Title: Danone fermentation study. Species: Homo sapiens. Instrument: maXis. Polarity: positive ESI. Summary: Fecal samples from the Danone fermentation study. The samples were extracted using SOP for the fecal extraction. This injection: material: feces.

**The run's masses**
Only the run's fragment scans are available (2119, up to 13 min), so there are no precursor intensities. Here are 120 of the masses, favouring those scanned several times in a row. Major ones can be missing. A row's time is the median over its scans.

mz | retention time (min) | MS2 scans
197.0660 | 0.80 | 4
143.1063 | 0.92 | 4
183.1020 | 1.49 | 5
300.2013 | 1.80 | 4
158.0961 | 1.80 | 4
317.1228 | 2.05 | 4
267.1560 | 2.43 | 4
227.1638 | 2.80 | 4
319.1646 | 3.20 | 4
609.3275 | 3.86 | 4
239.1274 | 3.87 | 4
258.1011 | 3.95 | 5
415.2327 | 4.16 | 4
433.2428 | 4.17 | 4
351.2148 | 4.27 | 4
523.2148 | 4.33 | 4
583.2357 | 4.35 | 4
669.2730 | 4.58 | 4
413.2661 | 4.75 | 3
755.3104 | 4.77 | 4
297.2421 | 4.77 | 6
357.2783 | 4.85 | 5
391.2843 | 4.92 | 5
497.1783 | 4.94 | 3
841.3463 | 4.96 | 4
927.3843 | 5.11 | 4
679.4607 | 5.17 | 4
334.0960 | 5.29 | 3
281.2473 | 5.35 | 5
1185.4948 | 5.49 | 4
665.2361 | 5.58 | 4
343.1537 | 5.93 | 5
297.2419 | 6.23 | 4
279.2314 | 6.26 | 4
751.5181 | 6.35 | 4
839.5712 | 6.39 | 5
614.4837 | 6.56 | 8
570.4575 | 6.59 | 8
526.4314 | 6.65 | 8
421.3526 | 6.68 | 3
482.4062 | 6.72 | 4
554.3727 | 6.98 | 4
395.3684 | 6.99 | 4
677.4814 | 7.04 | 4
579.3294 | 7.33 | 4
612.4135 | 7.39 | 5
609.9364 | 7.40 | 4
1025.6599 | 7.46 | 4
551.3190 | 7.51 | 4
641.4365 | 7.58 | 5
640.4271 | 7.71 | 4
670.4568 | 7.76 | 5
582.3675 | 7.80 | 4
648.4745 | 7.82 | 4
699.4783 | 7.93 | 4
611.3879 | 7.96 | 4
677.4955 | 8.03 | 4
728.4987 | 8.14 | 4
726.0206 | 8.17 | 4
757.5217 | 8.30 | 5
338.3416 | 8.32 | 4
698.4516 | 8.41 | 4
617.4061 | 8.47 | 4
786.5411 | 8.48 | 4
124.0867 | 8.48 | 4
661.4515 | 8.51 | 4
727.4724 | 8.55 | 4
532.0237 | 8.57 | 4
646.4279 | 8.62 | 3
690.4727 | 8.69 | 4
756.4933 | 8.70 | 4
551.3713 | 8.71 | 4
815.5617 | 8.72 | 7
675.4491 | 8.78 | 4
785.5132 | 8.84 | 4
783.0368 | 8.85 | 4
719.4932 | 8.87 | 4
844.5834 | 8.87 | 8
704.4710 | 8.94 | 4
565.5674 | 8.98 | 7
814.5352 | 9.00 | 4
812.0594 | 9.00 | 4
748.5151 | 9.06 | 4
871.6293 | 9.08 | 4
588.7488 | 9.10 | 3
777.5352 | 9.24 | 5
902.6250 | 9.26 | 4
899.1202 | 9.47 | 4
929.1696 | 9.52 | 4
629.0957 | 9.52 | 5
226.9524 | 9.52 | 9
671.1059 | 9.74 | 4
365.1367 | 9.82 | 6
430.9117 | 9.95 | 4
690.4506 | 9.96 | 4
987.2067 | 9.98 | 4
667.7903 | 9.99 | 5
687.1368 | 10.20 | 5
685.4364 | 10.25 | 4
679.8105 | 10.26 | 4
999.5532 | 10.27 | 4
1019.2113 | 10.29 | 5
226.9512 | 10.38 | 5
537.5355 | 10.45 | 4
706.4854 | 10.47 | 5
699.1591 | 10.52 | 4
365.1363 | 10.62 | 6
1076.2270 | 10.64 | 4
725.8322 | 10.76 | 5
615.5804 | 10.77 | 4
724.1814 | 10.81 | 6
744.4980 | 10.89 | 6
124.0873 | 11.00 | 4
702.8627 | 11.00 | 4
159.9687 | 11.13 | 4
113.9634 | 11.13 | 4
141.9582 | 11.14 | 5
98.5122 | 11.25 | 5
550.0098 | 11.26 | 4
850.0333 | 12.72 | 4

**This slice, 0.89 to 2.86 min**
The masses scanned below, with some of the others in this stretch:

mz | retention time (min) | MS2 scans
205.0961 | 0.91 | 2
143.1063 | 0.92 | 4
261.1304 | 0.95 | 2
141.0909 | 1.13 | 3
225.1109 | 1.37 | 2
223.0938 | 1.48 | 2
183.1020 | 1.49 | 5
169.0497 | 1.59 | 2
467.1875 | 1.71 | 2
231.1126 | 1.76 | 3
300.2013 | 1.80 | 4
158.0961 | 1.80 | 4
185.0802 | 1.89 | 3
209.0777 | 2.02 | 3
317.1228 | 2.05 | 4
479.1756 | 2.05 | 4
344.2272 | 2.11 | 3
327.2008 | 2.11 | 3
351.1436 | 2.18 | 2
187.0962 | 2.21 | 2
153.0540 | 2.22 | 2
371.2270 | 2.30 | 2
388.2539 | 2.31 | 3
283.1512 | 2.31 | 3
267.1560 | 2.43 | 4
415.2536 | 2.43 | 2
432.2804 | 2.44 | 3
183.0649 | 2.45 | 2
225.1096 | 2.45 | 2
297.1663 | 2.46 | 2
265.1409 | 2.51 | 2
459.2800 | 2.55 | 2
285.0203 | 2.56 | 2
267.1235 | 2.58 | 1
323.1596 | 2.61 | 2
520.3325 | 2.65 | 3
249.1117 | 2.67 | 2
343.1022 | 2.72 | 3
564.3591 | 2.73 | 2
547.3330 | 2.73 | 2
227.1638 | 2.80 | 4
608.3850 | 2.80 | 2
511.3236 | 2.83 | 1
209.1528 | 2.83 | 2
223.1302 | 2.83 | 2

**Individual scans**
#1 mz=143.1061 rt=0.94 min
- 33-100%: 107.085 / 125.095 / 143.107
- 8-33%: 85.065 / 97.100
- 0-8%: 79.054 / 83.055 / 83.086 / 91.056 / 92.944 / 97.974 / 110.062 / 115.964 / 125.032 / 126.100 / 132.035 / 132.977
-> Composition C8H15O2+; not identified further.
Fragment ions: m/z 83.086 C6H11+; m/z 85.065 C5H9O+; m/z 97.100 C7H13+; m/z 107.085 C8H11+; m/z 125.095 C8H13O+; m/z 143.107 C8H15O2+ precursor

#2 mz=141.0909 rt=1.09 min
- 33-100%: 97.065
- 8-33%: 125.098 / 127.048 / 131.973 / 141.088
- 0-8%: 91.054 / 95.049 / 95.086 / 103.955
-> Composition C8H13O2+; not identified further.
Fragment ions: m/z 91.054 C7H7+; m/z 95.049 C6H7O+; m/z 95.086 C7H11+; m/z 97.065 C6H9O+

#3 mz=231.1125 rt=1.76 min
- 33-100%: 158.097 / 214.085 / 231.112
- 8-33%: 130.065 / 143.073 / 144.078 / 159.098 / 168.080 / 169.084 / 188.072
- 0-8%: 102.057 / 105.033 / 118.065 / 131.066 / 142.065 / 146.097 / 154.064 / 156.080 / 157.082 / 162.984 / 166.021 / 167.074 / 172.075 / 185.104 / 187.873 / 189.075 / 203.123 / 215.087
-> Formula C13H14N2O2, ion [M+H]+. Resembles Tetrahydroharman-3-carboxylic acid (CC1NC(C(=O)O)Cc2c1[nH]c1ccccc21) but not peak for peak; possibly an isomer.
Fragment ions: m/z 118.065 C8H8N+; m/z 130.065 C9H8N+; m/z 142.065 C10H8N+; m/z 143.073 C10H9N+•; m/z 146.097 C10H12N+; m/z 154.064 C11H8N+; m/z 156.080 C11H10N+; m/z 158.097 C11H12N+; m/z 168.080 C12H10N+; m/z 172.075 C11H10NO+; m/z 214.085 C13H12NO2+; m/z 231.112 C13H15N2O2+ precursor

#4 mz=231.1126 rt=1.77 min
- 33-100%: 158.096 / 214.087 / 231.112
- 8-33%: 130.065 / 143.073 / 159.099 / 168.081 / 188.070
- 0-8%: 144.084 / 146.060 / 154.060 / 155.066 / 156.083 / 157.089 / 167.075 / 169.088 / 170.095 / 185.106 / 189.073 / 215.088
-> [M+H]+, C13H14N2O2, CC1NC(C(=O)O)Cc2c1[nH]c1ccccc21, Tetrahydroharman-3-carboxylic acid [level 2] No standard was run, so an isomer is possible.
Fragment ions: m/z 130.065 C9H8N+ indolylmethyl (quinolinium); m/z 143.073 C10H9N+•; m/z 146.060 C9H8NO+; m/z 158.096 C11H12N+; m/z 168.081 C12H10N+; m/z 188.070 C11H10NO2+; m/z 214.087 C13H12NO2+; m/z 231.112 C13H15N2O2+ precursor

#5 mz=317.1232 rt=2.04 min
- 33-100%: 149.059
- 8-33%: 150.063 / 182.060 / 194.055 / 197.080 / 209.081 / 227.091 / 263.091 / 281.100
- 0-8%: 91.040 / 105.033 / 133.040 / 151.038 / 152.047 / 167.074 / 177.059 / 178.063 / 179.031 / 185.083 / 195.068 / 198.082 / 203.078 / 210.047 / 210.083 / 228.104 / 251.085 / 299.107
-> Composition C14H21O8+; not identified further. Possibly formed in the source.
Fragment ions: m/z 105.033 C7H5O+; m/z 149.059 C9H9O2+; m/z 197.080 C10H13O4+; m/z 209.081 C11H13O4+; m/z 227.091 C11H15O5+; m/z 263.091 C14H15O5+

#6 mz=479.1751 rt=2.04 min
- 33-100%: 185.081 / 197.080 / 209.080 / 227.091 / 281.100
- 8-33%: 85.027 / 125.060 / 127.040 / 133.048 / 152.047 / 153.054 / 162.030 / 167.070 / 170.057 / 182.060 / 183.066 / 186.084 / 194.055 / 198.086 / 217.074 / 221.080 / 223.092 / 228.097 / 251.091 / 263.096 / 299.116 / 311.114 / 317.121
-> Tentative: Kelampayoside A (C20H30O13, [M+H]+), COc1cc(OC2OC(COC3OCC(O)(CO)C3O)C(O)C(O)C2O)cc(OC)c1OC, or a close isomer. Alternative with the same formula: 2-[(3,4,5-trihydroxyoxan-2-yl)oxymethyl]-6-(3,4,5-trimethoxyphenoxy)oxane-3,4,5-triol (COc1cc(OC2OC(COC3OCC(O)C(O)C3O)C(O)C(O)C2O)cc(OC)c1OC).
Fragment ions: m/z 125.060 C7H9O2+; m/z 152.047 C8H8O3+•; m/z 153.054 C8H9O3+; m/z 167.070 C9H11O3+; m/z 170.057 C8H10O4+•; m/z 183.066 C9H11O4+; m/z 185.081 C9H13O4+; m/z 197.080 C10H13O4+; m/z 209.080 C11H13O4+; m/z 221.080 C12H13O4+; m/z 227.091 C11H15O5+; m/z 251.091 C13H15O5+; m/z 281.100 C14H17O6+

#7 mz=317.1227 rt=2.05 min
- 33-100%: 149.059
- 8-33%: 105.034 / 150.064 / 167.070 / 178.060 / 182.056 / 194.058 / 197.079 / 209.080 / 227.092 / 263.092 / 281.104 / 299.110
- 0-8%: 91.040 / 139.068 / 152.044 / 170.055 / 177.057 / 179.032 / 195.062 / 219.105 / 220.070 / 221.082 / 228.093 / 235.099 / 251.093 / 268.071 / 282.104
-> Composition C14H21O8+; not identified further. Possibly formed in the source.
Fragment ions: m/z 105.034 C7H5O+; m/z 149.059 C9H9O2+; m/z 167.070 C9H11O3+; m/z 182.056 C9H10O4+•; m/z 194.058 C10H10O4+•; m/z 209.080 C11H13O4+; m/z 227.092 C11H15O5+; m/z 251.093 C13H15O5+; m/z 263.092 C14H15O5+

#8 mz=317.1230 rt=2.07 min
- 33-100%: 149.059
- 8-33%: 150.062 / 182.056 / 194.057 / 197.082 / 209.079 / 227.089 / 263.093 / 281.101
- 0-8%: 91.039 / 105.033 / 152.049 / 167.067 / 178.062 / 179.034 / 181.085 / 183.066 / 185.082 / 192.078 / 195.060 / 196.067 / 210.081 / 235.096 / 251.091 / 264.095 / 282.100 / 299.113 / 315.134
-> Composition C14H21O8+; not identified further. Possibly formed in the source.
Fragment ions: m/z 105.033 C7H5O+; m/z 149.059 C9H9O2+; m/z 182.056 C9H10O4+•; m/z 194.057 C10H10O4+•; m/z 197.082 C10H13O4+; m/z 235.096 C13H15O4+; m/z 251.091 C13H15O5+; m/z 281.101 C14H17O6+

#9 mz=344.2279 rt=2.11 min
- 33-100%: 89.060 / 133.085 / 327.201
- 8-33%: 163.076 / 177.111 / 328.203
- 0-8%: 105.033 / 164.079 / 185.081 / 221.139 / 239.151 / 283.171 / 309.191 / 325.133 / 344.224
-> Best structure, with high confidence: heptaethylene glycol, OCCOCCOCCOCCOCCOCCOCCO (C14H30O8, [M+NH4]+).
Chance of each structure for C14H30O8 [M+NH4]+: 92% heptaethylene glycol, OCCOCCOCCOCCOCCOCCOCCO; 8% not listed
Fragment ions: m/z 89.060 C4H9O2+ from *CCOCCO; m/z 105.033 C7H5O+; m/z 133.085 C6H13O3+ from *CCOCCOCCO; m/z 177.111 C8H17O4+ from *CCOCCOCCOCCO; m/z 185.081 C9H13O4+; m/z 309.191 C14H29O7+; m/z 327.201 C14H31O8+; m/z 344.224 C14H34NO8+ precursor

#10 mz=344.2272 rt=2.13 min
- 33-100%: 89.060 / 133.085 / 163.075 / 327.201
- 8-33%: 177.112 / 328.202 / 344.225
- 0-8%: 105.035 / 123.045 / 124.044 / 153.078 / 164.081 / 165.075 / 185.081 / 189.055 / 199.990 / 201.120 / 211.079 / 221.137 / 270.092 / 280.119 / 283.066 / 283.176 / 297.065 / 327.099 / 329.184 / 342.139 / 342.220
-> Best structure, with high confidence: heptaethylene glycol, OCCOCCOCCOCCOCCOCCOCCO (C14H30O8, [M+NH4]+). Likely class: Organooxygen compounds.
Chance of each structure for C14H30O8 [M+NH4]+: 91% heptaethylene glycol, OCCOCCOCCOCCOCCOCCOCCO; 9% not listed
Fragment ions: m/z 89.060 C4H9O2+ from *CCOCCO; m/z 133.085 C6H13O3+ from *CCOCCOCCO; m/z 163.075 C10H11O2+; m/z 177.112 C8H17O4+ from *CCOCCOCCOCCO; m/z 283.176 C12H27O7+ from *OCCOCCOCCOCCOCCOCCO; m/z 327.201 C14H31O8+; m/z 344.225 C14H34NO8+ precursor

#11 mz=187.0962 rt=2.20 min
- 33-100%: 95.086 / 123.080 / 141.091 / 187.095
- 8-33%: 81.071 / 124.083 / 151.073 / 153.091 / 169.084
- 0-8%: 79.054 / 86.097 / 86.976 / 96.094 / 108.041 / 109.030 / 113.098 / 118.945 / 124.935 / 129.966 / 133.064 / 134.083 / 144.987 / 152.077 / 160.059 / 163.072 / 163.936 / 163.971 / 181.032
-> C9H15O4+; most likely C9H14O4 as [M+H]+. No structure assigned.
Chance of each structure for C9H14O4 [M+H]+: 6% 3-(7-oxooxepan-2-yl)propanoic acid, O=C(O)CCC1CCCCC(=O)O1; 94% not listed
Fragment ions: m/z 79.054 C6H7+; m/z 81.071 C6H9+; m/z 95.086 C7H11+; m/z 123.080 C8H11O+; m/z 133.064 C9H9O+; m/z 141.091 C8H13O2+; m/z 187.095 C9H15O4+ precursor

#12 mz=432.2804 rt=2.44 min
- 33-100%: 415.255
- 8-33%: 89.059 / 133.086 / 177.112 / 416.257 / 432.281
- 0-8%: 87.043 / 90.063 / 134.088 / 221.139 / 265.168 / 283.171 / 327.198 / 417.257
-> Likely Nonaethylene glycol, OCCOCCOCCOCCOCCOCCOCCOCCOCCO (C18H38O10, [M+NH4]+).
Chance of each structure for C18H38O10 [M+NH4]+: 86% Nonaethylene glycol, OCCOCCOCCOCCOCCOCCOCCOCCOCCO; 14% not listed
Fragment ions: m/z 89.059 C4H9O2+ from *CCOCCO; m/z 133.086 C6H13O3+ from *CCOCCOCCO; m/z 177.112 C8H17O4+ from *CCOCCOCCOCCO; m/z 221.139 C10H21O5+ from *CCOCCOCCOCCOCCO; m/z 415.255 C18H39O10+; m/z 432.281 C18H42NO10+ precursor

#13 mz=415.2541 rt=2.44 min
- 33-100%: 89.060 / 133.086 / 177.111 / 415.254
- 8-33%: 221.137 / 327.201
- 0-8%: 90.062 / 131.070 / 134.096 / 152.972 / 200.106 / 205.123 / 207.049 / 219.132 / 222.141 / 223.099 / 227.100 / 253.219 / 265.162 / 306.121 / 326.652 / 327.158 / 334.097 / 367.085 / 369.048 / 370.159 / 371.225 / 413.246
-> Comes out with scan 12, and the two masses fit one molecule, C18H38O10, as [M+NH4]+ there and [M+H]+ here. Formula C18H38O10, ion [M+H]+. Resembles Nonaethylene glycol (C(COCCOCCOCCO)OCCOCCOCCOCCOCCO) but not peak for peak; possibly an isomer.
Fragment ions: m/z 89.060 C4H9O2+; m/z 131.070 C6H11O3+; m/z 133.086 C6H13O3+; m/z 177.111 C8H17O4+; m/z 221.137 C10H21O5+; m/z 327.201 C14H31O8+; m/z 371.225 C16H35O9+; m/z 415.254 C18H39O10+ precursor

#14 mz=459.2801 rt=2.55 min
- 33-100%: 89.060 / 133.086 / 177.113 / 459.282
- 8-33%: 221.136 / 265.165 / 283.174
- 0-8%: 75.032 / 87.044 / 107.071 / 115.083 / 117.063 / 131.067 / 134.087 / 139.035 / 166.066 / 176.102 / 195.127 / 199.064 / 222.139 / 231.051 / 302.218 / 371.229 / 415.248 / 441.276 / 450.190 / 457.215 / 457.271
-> Tentative: decaethylene glycol (C20H42O11, [M+H]+), OCCOCCOCCOCCOCCOCCOCCOCCOCCOCCO, or a close isomer.
Fragment ions: m/z 87.044 C4H7O2+; m/z 89.060 C4H9O2+; m/z 107.071 C4H11O3+; m/z 133.086 C6H13O3+; m/z 177.113 C8H17O4+; m/z 265.165 C12H25O6+; m/z 283.174 C12H27O7+; m/z 371.229 C16H35O9+; m/z 459.282 C20H43O11+ precursor

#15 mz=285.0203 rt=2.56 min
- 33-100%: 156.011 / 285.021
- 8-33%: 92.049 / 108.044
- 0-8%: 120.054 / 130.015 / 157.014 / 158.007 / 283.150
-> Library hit: Sulfachloropyridazine; C10H9ClN4O2S; [M+H]+; S(=O)(=O)(Nc1ccc(Cl)nn1)c1ccc(N)cc1. Ambiguous: Sulfaclozine (Nc1ccc(S(=O)(=O)Nc2cncc(Cl)n2)cc1) fits too.
Fragment ions: m/z 92.049 C6H6N+; m/z 108.044 C6H6NO+; m/z 156.011 C6H6NO2S+; m/z 285.021 C10H10ClN4O2S+ precursor

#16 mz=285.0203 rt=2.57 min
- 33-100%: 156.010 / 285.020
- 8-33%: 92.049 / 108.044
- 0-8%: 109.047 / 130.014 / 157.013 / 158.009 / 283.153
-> Level 2: Sulfachloropyridazine | C10H9ClN4O2S | [M+H]+ | Nc1ccc(S(=O)(=O)Nc2ccc(Cl)nn2)cc1 Alternative with the same formula: Sulfaclozine (Nc1ccc(S(=O)(=O)Nc2cncc(Cl)n2)cc1).
Fragment ions: m/z 92.049 C6H6N+; m/z 108.044 C6H6NO+; m/z 156.010 C6H6NO2S+; m/z 285.020 C10H10ClN4O2S+ precursor

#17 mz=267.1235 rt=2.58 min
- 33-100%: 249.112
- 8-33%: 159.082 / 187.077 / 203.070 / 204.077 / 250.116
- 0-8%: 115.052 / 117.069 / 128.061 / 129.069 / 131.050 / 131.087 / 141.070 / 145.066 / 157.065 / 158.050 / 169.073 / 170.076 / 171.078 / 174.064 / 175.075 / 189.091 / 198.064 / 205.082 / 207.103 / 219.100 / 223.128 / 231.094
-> C14H19O5+; most likely C14H18O5 as [M+H]+. No structure assigned.
Fragment ions: m/z 129.069 C10H9+; m/z 141.070 C11H9+; m/z 157.065 C11H9O+; m/z 189.091 C12H13O2+; m/z 203.070 C12H11O3+; m/z 204.077 C12H12O3+•; m/z 249.112 C14H17O4+

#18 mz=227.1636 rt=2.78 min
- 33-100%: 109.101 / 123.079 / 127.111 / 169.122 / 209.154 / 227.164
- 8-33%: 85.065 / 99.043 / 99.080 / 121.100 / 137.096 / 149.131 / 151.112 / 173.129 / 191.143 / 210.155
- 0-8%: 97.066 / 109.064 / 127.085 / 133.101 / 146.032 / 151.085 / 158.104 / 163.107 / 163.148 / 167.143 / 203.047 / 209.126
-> Composition C13H23O3+; not identified further.
Fragment ions: m/z 85.065 C5H9O+; m/z 99.043 C5H7O2+; m/z 99.080 C6H11O+; m/z 109.064 C7H9O+; m/z 109.101 C8H13+; m/z 121.100 C9H13+; m/z 127.111 C8H15O+; m/z 133.101 C10H13+; m/z 137.096 C9H13O+; m/z 151.112 C10H15O+; m/z 163.148 C12H19+; m/z 167.143 C11H19O+; m/z 169.122 C10H17O2+; m/z 191.143 C13H19O+; m/z 209.154 C13H21O2+; m/z 227.164 C13H23O3+ precursor

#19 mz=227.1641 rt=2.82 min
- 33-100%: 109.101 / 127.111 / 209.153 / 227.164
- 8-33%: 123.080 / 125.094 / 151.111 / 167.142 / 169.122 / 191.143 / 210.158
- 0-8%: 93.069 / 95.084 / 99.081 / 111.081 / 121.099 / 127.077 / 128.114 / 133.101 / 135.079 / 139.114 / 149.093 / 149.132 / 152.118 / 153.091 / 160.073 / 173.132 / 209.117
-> Composition C13H23O3+; not identified further.
Fragment ions: m/z 99.081 C6H11O+; m/z 109.101 C8H13+; m/z 123.080 C8H11O+; m/z 127.111 C8H15O+; m/z 133.101 C10H13+; m/z 149.132 C11H17+; m/z 151.111 C10H15O+; m/z 153.091 C9H13O2+; m/z 169.122 C10H17O2+; m/z 173.132 C13H17+; m/z 191.143 C13H19O+; m/z 209.153 C13H21O2+; m/z 227.164 C13H23O3+ precursor

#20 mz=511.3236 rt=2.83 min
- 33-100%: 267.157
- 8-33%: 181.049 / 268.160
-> Composition C26H48NaO8+; not identified further.
Fragment ions: m/z 181.049 C9H9O4+; m/z 267.157 C13H24NaO4+

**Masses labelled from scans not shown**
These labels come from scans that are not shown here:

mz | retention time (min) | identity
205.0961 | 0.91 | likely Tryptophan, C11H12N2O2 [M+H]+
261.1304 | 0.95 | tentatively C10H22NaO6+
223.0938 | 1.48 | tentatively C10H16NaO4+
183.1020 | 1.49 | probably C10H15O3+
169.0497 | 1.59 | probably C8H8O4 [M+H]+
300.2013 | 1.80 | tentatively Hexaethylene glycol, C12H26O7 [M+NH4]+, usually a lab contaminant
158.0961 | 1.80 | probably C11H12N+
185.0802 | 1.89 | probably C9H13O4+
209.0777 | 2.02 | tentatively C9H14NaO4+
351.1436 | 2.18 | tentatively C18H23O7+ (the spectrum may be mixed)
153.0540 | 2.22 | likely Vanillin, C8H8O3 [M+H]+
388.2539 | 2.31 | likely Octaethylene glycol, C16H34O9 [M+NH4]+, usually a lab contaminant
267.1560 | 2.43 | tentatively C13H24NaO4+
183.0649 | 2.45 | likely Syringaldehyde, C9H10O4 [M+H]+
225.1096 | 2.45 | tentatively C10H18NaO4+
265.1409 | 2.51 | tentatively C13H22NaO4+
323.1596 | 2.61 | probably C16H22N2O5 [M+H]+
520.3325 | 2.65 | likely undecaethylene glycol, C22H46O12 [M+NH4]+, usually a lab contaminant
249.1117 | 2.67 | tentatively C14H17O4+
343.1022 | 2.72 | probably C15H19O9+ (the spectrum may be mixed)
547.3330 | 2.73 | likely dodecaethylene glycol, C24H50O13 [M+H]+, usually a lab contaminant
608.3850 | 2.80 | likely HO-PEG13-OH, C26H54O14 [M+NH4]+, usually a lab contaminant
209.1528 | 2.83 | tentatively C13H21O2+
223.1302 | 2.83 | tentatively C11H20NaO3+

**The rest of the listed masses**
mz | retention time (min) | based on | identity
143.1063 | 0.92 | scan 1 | C8H15O2+
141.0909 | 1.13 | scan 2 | C8H13O2+
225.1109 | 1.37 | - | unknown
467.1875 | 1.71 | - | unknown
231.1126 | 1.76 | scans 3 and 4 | putatively Tetrahydroharman-3-carboxylic acid, C13H14N2O2 [M+H]+
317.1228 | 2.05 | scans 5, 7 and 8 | probably C14H21O8+
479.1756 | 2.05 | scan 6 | tentatively Kelampayoside A or an isomer, C20H30O13 [M+H]+
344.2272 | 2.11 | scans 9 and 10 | heptaethylene glycol, C14H30O8 [M+NH4]+, usually a lab contaminant
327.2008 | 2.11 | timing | probably [M+H]+ of the molecule that gives 344.2272 (heptaethylene glycol), usually a lab contaminant
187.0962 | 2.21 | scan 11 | probably C9H14O4 [M+H]+
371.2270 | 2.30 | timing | probably [M+H]+ of the molecule that gives 388.2539 (likely Octaethylene glycol), usually a lab contaminant
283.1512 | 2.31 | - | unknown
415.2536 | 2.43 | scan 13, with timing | probably [M+H]+ of the molecule that gives 432.2804 (likely Nonaethylene glycol), usually a lab contaminant
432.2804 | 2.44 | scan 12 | likely Nonaethylene glycol, C18H38O10 [M+NH4]+, usually a lab contaminant
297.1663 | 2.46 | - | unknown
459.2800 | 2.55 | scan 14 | tentatively decaethylene glycol or an isomer, C20H42O11 [M+H]+, usually a lab contaminant
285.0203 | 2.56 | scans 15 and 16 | putatively Sulfachloropyridazine or an isomer, C10H9ClN4O2S [M+H]+, often an added standard
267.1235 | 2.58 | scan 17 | probably C14H18O5 [M+H]+
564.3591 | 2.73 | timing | probably [M+NH4]+ of the molecule that gives 547.3330 (likely dodecaethylene glycol), usually a lab contaminant
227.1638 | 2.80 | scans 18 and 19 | C13H23O3+
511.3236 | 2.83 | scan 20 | C26H48NaO8+

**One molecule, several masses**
- At 2.11 min, 2 masses probably come from one molecule, heptaethylene glycol (C14H30O8), usually a lab contaminant: 344.2272 [M+NH4]+ and 327.2008 [M+H]+.
- At 2.31 min, 2 masses probably come from one molecule, likely Octaethylene glycol (C16H34O9), usually a lab contaminant: 388.2539 [M+NH4]+ and 371.2270 [M+H]+.
- At 2.44 min, 2 masses probably come from one molecule, likely Nonaethylene glycol (C18H38O10), usually a lab contaminant: 432.2804 [M+NH4]+ and 415.2536 [M+H]+.
- At 2.73 min, 2 masses probably come from one molecule, likely dodecaethylene glycol (C24H50O13), usually a lab contaminant: 547.3330 [M+H]+ and 564.3591 [M+NH4]+.